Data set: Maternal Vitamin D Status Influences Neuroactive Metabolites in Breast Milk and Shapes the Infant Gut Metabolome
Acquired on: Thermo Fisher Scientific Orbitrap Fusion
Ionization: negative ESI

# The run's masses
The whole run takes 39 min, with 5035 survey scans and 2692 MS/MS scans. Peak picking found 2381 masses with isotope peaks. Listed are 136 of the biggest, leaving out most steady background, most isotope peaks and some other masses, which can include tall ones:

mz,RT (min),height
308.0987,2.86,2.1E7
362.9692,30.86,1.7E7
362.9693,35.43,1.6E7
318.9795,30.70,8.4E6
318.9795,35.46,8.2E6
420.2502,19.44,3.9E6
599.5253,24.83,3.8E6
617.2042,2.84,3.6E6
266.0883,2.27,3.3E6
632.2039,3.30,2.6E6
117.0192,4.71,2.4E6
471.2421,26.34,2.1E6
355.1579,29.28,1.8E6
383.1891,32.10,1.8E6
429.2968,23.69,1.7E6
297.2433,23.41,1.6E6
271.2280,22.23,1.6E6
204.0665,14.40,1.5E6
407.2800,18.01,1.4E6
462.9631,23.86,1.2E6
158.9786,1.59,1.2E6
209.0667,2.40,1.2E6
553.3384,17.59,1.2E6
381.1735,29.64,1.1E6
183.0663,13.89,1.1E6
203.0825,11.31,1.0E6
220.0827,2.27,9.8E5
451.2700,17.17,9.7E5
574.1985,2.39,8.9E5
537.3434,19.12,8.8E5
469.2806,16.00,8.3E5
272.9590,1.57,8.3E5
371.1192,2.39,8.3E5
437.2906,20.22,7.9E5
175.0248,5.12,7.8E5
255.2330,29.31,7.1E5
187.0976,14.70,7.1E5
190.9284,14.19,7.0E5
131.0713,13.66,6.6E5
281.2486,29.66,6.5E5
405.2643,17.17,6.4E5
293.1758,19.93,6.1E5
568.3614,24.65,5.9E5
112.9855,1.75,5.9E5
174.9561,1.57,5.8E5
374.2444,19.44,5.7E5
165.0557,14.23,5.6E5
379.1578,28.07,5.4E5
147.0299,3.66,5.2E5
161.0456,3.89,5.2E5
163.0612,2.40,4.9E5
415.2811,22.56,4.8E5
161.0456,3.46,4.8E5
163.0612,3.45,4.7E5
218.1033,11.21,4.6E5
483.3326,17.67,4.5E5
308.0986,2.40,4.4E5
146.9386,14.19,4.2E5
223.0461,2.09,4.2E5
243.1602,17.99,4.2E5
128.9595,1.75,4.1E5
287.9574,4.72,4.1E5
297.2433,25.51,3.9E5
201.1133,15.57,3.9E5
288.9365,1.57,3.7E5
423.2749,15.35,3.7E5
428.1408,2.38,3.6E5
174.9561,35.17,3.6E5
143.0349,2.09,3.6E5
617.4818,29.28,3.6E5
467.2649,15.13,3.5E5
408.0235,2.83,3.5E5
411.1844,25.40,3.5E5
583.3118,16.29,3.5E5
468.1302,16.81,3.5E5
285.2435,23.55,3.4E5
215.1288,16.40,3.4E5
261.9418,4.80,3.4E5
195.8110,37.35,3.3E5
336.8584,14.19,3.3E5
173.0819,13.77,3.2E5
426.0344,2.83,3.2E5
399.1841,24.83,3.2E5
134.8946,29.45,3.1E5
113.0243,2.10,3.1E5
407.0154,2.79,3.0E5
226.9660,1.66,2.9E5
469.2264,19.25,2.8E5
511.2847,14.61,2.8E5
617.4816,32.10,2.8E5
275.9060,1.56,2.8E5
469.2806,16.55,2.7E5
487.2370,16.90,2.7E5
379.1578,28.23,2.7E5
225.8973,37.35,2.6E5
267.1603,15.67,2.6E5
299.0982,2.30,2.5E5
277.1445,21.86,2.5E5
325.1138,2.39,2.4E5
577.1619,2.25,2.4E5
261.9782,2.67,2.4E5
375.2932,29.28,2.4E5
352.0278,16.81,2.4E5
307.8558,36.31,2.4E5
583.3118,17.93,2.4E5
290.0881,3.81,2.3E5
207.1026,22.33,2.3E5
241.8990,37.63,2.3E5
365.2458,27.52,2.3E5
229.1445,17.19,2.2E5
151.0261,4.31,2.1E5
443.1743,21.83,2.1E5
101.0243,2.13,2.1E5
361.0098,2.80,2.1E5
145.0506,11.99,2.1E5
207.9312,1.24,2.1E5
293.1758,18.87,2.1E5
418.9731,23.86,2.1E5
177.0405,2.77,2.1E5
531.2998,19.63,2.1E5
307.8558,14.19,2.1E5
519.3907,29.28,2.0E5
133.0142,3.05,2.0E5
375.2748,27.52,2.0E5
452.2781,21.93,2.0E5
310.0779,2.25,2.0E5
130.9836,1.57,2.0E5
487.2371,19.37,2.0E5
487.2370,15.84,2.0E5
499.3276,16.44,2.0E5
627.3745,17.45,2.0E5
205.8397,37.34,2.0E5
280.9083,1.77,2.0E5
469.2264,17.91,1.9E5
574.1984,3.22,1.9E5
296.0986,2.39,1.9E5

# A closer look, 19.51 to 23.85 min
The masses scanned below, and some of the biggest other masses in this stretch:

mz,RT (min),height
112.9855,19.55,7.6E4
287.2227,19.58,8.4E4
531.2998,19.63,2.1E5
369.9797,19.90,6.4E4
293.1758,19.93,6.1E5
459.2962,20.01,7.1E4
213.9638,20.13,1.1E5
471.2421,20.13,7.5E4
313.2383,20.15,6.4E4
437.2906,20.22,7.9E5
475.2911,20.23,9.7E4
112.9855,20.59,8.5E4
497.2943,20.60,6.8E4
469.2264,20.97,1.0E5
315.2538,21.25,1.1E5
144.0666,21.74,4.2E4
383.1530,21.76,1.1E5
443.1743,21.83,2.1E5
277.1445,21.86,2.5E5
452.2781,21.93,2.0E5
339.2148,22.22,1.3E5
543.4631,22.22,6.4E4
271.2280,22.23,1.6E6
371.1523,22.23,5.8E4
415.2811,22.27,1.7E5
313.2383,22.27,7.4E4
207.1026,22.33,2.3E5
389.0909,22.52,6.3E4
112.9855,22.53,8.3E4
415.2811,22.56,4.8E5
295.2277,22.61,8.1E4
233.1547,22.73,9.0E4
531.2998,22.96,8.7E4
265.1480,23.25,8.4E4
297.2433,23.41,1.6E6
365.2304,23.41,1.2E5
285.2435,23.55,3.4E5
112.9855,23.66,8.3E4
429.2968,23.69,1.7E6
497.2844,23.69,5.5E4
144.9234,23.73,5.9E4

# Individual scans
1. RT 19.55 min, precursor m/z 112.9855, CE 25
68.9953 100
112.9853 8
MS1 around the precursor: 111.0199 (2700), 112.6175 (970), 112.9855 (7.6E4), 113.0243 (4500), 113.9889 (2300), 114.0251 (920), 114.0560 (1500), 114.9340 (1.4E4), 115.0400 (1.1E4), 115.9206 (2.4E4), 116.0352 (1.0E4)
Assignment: Likely formula C2HF3O2 ([M-H]-, ion C2F3O2-). Confidence 0.98. Likely class: Carboxylic acids and derivatives.
Fragment ions: 68.9953 CF3- (loss of CO2); 112.9853 precursor
Chance of each structure for C2HF3O2 [M-H]-: Trifluoroacetic acid, O=C(O)C(F)(F)F 48%; 2,2-difluoro-2-hydroxyacetyl fluoride, O=C(F)C(O)(F)F 10%; difluoromethyl carbonofluoridate, O=C(F)OC(F)F 5%; other 37%

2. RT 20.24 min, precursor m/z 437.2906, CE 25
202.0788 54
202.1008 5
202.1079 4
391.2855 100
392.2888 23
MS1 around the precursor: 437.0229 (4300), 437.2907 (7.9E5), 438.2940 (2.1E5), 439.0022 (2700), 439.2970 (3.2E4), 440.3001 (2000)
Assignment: Composition C25H41O6-; not identified further. Confidence 0.98. Likely class: Steroids and steroid derivatives.
Fragment ions: 391.2855 C24H39O4- (loss of CH2O2)

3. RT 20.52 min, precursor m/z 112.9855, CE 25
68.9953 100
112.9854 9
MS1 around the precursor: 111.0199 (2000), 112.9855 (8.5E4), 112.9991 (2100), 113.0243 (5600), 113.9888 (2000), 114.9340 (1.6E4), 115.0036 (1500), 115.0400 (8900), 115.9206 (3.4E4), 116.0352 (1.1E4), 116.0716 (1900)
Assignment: Likely formula C2HF3O2 ([M-H]-, ion C2F3O2-). Confidence 0.98. Likely class: Carboxylic acids and derivatives.
Fragment ions: 68.9953 CF3- (loss of CO2); 112.9854 precursor
Chance of each structure for C2HF3O2 [M-H]-: Trifluoroacetic acid, O=C(O)C(F)(F)F 49%; 2,2-difluoro-2-hydroxyacetyl fluoride, O=C(F)C(O)(F)F 9%; difluoromethyl carbonofluoridate, O=C(F)OC(F)F 5%; other 37%

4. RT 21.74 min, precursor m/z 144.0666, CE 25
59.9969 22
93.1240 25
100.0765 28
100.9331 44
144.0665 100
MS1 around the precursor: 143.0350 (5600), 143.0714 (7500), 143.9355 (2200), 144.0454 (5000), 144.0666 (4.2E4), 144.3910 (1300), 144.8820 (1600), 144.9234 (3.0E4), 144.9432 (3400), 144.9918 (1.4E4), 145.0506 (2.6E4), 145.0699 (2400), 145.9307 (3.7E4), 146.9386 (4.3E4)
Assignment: Composition C6H10NO3-; not identified further.

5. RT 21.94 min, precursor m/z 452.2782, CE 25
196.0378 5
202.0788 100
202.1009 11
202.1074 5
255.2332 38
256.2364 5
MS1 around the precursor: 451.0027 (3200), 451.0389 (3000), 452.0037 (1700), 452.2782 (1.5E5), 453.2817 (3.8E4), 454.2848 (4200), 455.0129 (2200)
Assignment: Fragments are those of a lysophosphatidylethanolamine. Mass fits LPE 16:0, C21H44NO7P, as [M-H]-. Branching and the place of the chain on the backbone are not determined.
Fragment ions: 196.0378 C5H11NO5P-; 255.2332 C16H31O2-

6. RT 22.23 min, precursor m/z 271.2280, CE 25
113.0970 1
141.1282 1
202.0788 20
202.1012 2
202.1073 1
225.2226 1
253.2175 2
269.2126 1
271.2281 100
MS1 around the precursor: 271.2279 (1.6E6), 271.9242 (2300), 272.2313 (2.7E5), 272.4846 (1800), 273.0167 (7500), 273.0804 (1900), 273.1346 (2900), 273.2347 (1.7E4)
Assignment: Best ion formula, uncertain: C16H31O3-. The call may need more than this one scan.

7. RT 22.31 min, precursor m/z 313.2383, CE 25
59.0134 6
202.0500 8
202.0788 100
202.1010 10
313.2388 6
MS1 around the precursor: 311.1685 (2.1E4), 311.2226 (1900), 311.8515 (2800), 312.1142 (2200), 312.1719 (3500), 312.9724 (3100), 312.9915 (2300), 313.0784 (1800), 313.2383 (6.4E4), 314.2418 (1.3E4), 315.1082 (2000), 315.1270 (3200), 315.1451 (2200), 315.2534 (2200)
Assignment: Best ion formula, uncertain: C18H33O4-. Another ion of the same compound would help confirm this. Some main peaks are unassigned, so the spectrum may be mixed.

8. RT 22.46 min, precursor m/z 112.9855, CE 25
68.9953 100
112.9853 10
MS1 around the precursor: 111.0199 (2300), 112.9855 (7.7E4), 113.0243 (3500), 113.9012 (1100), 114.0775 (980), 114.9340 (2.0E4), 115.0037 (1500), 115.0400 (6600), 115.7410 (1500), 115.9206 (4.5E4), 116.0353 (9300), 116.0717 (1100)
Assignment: Likely formula C2HF3O2 ([M-H]-, ion C2F3O2-). Confidence 0.98. Likely class: Carboxylic acids and derivatives.
Fragment ions: 68.9953 CF3- (loss of CO2); 112.9853 precursor
Chance of each structure for C2HF3O2 [M-H]-: Trifluoroacetic acid, O=C(O)C(F)(F)F 49%; 2,2-difluoro-2-hydroxyacetyl fluoride, O=C(F)C(O)(F)F 10%; difluoromethyl carbonofluoridate, O=C(F)OC(F)F 4%; other 37%

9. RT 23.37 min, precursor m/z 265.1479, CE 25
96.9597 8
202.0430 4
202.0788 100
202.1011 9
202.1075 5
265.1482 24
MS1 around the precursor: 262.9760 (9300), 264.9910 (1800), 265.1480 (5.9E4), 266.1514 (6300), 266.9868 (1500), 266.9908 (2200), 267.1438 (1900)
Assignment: Composition C12H25O4S-; not identified further. Some main peaks are unassigned, so the spectrum may be mixed.

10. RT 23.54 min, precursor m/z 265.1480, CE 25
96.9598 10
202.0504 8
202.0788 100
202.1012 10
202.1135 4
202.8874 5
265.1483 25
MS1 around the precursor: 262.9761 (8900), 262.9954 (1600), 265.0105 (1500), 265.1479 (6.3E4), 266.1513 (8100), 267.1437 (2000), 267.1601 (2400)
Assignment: Composition C12H25O4S-; not identified further. Some main peaks are unassigned, so the spectrum may be mixed.

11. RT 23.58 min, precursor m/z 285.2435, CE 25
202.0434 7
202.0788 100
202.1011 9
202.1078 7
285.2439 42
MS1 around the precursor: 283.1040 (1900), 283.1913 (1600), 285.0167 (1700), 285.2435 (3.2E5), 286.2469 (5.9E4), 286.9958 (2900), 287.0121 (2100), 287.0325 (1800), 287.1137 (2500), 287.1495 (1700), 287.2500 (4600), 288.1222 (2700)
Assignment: Best ion formula, uncertain: C17H33O3-. Some main peaks are unassigned, so the spectrum may be mixed.

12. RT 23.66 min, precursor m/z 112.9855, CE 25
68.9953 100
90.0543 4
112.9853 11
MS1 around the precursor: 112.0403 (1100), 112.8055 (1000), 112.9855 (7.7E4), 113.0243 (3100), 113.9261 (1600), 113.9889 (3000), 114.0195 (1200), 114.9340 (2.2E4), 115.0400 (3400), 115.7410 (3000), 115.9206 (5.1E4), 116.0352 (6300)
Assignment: Likely formula C2HF3O2 ([M-H]-, ion C2F3O2-). Confidence 0.98. Likely class: Carboxylic acids and derivatives.
Fragment ions: 68.9953 CF3- (loss of CO2); 112.9853 precursor
Chance of each structure for C2HF3O2 [M-H]-: Trifluoroacetic acid, O=C(O)C(F)(F)F 48%; 2,2-difluoro-2-hydroxyacetyl fluoride, O=C(F)C(O)(F)F 10%; difluoromethyl carbonofluoridate, O=C(F)OC(F)F 5%; other 37%

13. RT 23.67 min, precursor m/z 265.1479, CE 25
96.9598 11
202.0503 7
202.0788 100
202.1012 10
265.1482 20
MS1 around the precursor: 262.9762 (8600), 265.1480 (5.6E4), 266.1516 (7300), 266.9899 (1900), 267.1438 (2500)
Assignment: Composition C12H25O4S-; not identified further. Some main peaks are unassigned, so the spectrum may be mixed.

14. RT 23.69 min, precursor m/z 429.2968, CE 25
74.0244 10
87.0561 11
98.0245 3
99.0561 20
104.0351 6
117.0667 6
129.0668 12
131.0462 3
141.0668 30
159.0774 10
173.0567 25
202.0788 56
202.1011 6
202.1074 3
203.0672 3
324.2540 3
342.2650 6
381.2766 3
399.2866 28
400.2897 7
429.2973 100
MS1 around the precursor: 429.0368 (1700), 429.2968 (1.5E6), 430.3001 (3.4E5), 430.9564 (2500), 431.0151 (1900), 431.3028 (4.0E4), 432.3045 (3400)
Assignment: Likely formula C22H42N2O6 ([M-H]-, ion C22H41N2O6-). Confidence 0.96. Likely class: Carboxylic acids and derivatives.
Fragment ions: 74.0244 C2H4NO2-; 87.0561 C3H7N2O-; 98.0245 C4H4NO2-; 99.0561 C4H7N2O-; 104.0351 C3H6NO3-; 117.0667 C4H9N2O2-; 129.0668 C5H9N2O2-; 131.0462 C4H7N2O3-; 141.0668 C6H9N2O2-; 159.0774 C6H11N2O3-; 173.0567 C6H9N2O4-; 203.0672 C7H11N2O5-; 324.2540 C19H34NO3-; 342.2650 C19H36NO4- (loss of C3H5NO2); 381.2766 C21H37N2O4- (loss of CH4O2); 399.2866 C21H39N2O5- (loss of CH2O); 429.2973 precursor
Chance of each structure for C22H42N2O6 [M-H]-: N-3-hydroxy-13-methyl-hexadecanoyl glycyl-serine, CC(C)CCCCCCCCCCCC(O)CC(=O)NCC(=O)NC(CO)C(=O)O 24%; CCCCCCCCCCCCCCC(O)CC(=O)NCC(=O)NC(CO)C(=O)O (in silico) 8%; other 68%

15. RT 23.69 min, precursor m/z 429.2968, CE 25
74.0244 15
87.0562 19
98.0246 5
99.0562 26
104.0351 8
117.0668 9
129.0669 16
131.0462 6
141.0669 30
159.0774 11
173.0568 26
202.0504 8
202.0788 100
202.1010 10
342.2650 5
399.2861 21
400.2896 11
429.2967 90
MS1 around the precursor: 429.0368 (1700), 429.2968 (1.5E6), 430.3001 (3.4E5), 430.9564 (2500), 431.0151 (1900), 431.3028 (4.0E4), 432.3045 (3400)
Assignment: Likely formula C22H42N2O6 ([M-H]-, ion C22H41N2O6-). This scan alone may not settle the call. Confidence 0.93.
Fragment ions: 74.0244 C2H4NO2-; 87.0562 C3H7N2O-; 98.0246 C4H4NO2-; 99.0562 C4H7N2O-; 104.0351 C3H6NO3-; 117.0668 C4H9N2O2-; 129.0669 C5H9N2O2-; 131.0462 C4H7N2O3-; 141.0669 C6H9N2O2-; 159.0774 C6H11N2O3-; 173.0568 C6H9N2O4-; 202.0504 C11H8NO3-; 342.2650 C19H36NO4- (loss of C3H5NO2); 399.2861 C21H39N2O5- (loss of CH2O); 429.2967 precursor
Chance of each structure for C22H42N2O6 [M-H]-: N-3-hydroxy-13-methyl-hexadecanoyl glycyl-serine, CC(C)CCCCCCCCCCCC(O)CC(=O)NCC(=O)NC(CO)C(=O)O 22%; CCCCCCCCCCCCCCC(O)CC(=O)NCC(=O)NC(CO)C(=O)O (in silico) 7%; other 71%

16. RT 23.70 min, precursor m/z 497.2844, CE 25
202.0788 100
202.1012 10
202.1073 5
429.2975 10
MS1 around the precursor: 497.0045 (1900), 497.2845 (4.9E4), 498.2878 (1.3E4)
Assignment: Elutes with scan 14, and together they fit one molecule, C22H42N2O6, as [M-H]- there and [M-H+HCOONa]- here. So this ion is probably C23H42N2NaO8-.
Fragment ions: 429.2975 C22H41N2O6- (loss of CHNaO2)

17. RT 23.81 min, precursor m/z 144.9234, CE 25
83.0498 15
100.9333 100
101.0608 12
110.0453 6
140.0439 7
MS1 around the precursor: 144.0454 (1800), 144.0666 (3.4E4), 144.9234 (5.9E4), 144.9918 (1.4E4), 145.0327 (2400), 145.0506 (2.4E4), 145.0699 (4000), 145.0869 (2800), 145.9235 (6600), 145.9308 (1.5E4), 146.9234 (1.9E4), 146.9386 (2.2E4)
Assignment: Neutral losses: CO2 to 100.9333. No confident formula. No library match.

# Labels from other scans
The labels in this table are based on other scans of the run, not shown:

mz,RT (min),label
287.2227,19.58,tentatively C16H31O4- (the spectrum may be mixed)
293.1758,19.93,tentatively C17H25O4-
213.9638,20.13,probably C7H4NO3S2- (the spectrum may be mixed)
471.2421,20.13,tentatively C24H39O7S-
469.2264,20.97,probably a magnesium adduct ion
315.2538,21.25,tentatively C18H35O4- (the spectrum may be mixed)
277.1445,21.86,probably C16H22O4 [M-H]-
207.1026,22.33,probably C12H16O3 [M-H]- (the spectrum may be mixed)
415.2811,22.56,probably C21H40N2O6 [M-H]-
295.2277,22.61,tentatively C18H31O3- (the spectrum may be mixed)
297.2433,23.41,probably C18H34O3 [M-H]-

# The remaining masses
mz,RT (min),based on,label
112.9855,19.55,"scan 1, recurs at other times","probably C2HF3O2 [M-H]- (perhaps background, or a peak's tail)"
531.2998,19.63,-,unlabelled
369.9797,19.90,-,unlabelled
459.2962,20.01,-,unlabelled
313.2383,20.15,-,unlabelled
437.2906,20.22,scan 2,C25H41O6-
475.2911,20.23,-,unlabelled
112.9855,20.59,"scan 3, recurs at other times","probably C2HF3O2 [M-H]- (perhaps background, or a peak's tail)"
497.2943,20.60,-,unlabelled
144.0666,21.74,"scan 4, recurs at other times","probably C6H10NO3- (perhaps background, or a peak's tail)"
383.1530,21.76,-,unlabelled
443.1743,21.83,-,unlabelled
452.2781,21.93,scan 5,"LPE 16:0, C21H44NO7P [M-H]-"
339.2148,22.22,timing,probably [M-H+HCOONa]- of the molecule that gives 271.2280 (tentatively C16H32O3)
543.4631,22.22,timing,probably [2M-H]- of the molecule that gives 271.2280 (tentatively C16H32O3)
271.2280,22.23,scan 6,"tentatively C16H31O3-, which with 339.2148 and 543.4631 fits [M-H]- of C16H32O3"
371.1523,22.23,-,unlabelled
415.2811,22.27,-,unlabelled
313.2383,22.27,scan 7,tentatively C18H33O4- (the spectrum may be mixed)
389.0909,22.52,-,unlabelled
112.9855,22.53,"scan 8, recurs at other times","probably C2HF3O2 [M-H]- (perhaps background, or a peak's tail)"
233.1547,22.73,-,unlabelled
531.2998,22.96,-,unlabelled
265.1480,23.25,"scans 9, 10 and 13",probably C12H25O4S- (the spectrum may be mixed)
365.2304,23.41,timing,probably [M-H+HCOONa]- of the molecule that gives 297.2433 (C18H34O3)
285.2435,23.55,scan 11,tentatively C17H33O3- (the spectrum may be mixed)
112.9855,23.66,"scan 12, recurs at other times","probably C2HF3O2 [M-H]- (perhaps background, or a peak's tail)"
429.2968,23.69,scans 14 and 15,probably C22H42N2O6 [M-H]-
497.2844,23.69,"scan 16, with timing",probably [M-H+HCOONa]- of the molecule that gives 429.2968 (C22H42N2O6)
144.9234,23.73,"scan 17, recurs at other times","unlabelled (perhaps background, or a peak's tail)"

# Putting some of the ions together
- At 22.23 min, 3 masses probably come from one molecule, C16H32O3: 271.2280 [M-H]-, 339.2148 [M-H+HCOONa]- and 543.4631 [2M-H]-.
- At 23.41 min, 2 masses probably come from one molecule, C18H34O3: 297.2433 [M-H]- and 365.2304 [M-H+HCOONa]-.
- At 23.69 min, 2 masses probably come from one molecule, C22H42N2O6: 429.2968 [M-H]- and 497.2844 [M-H+HCOONa]-.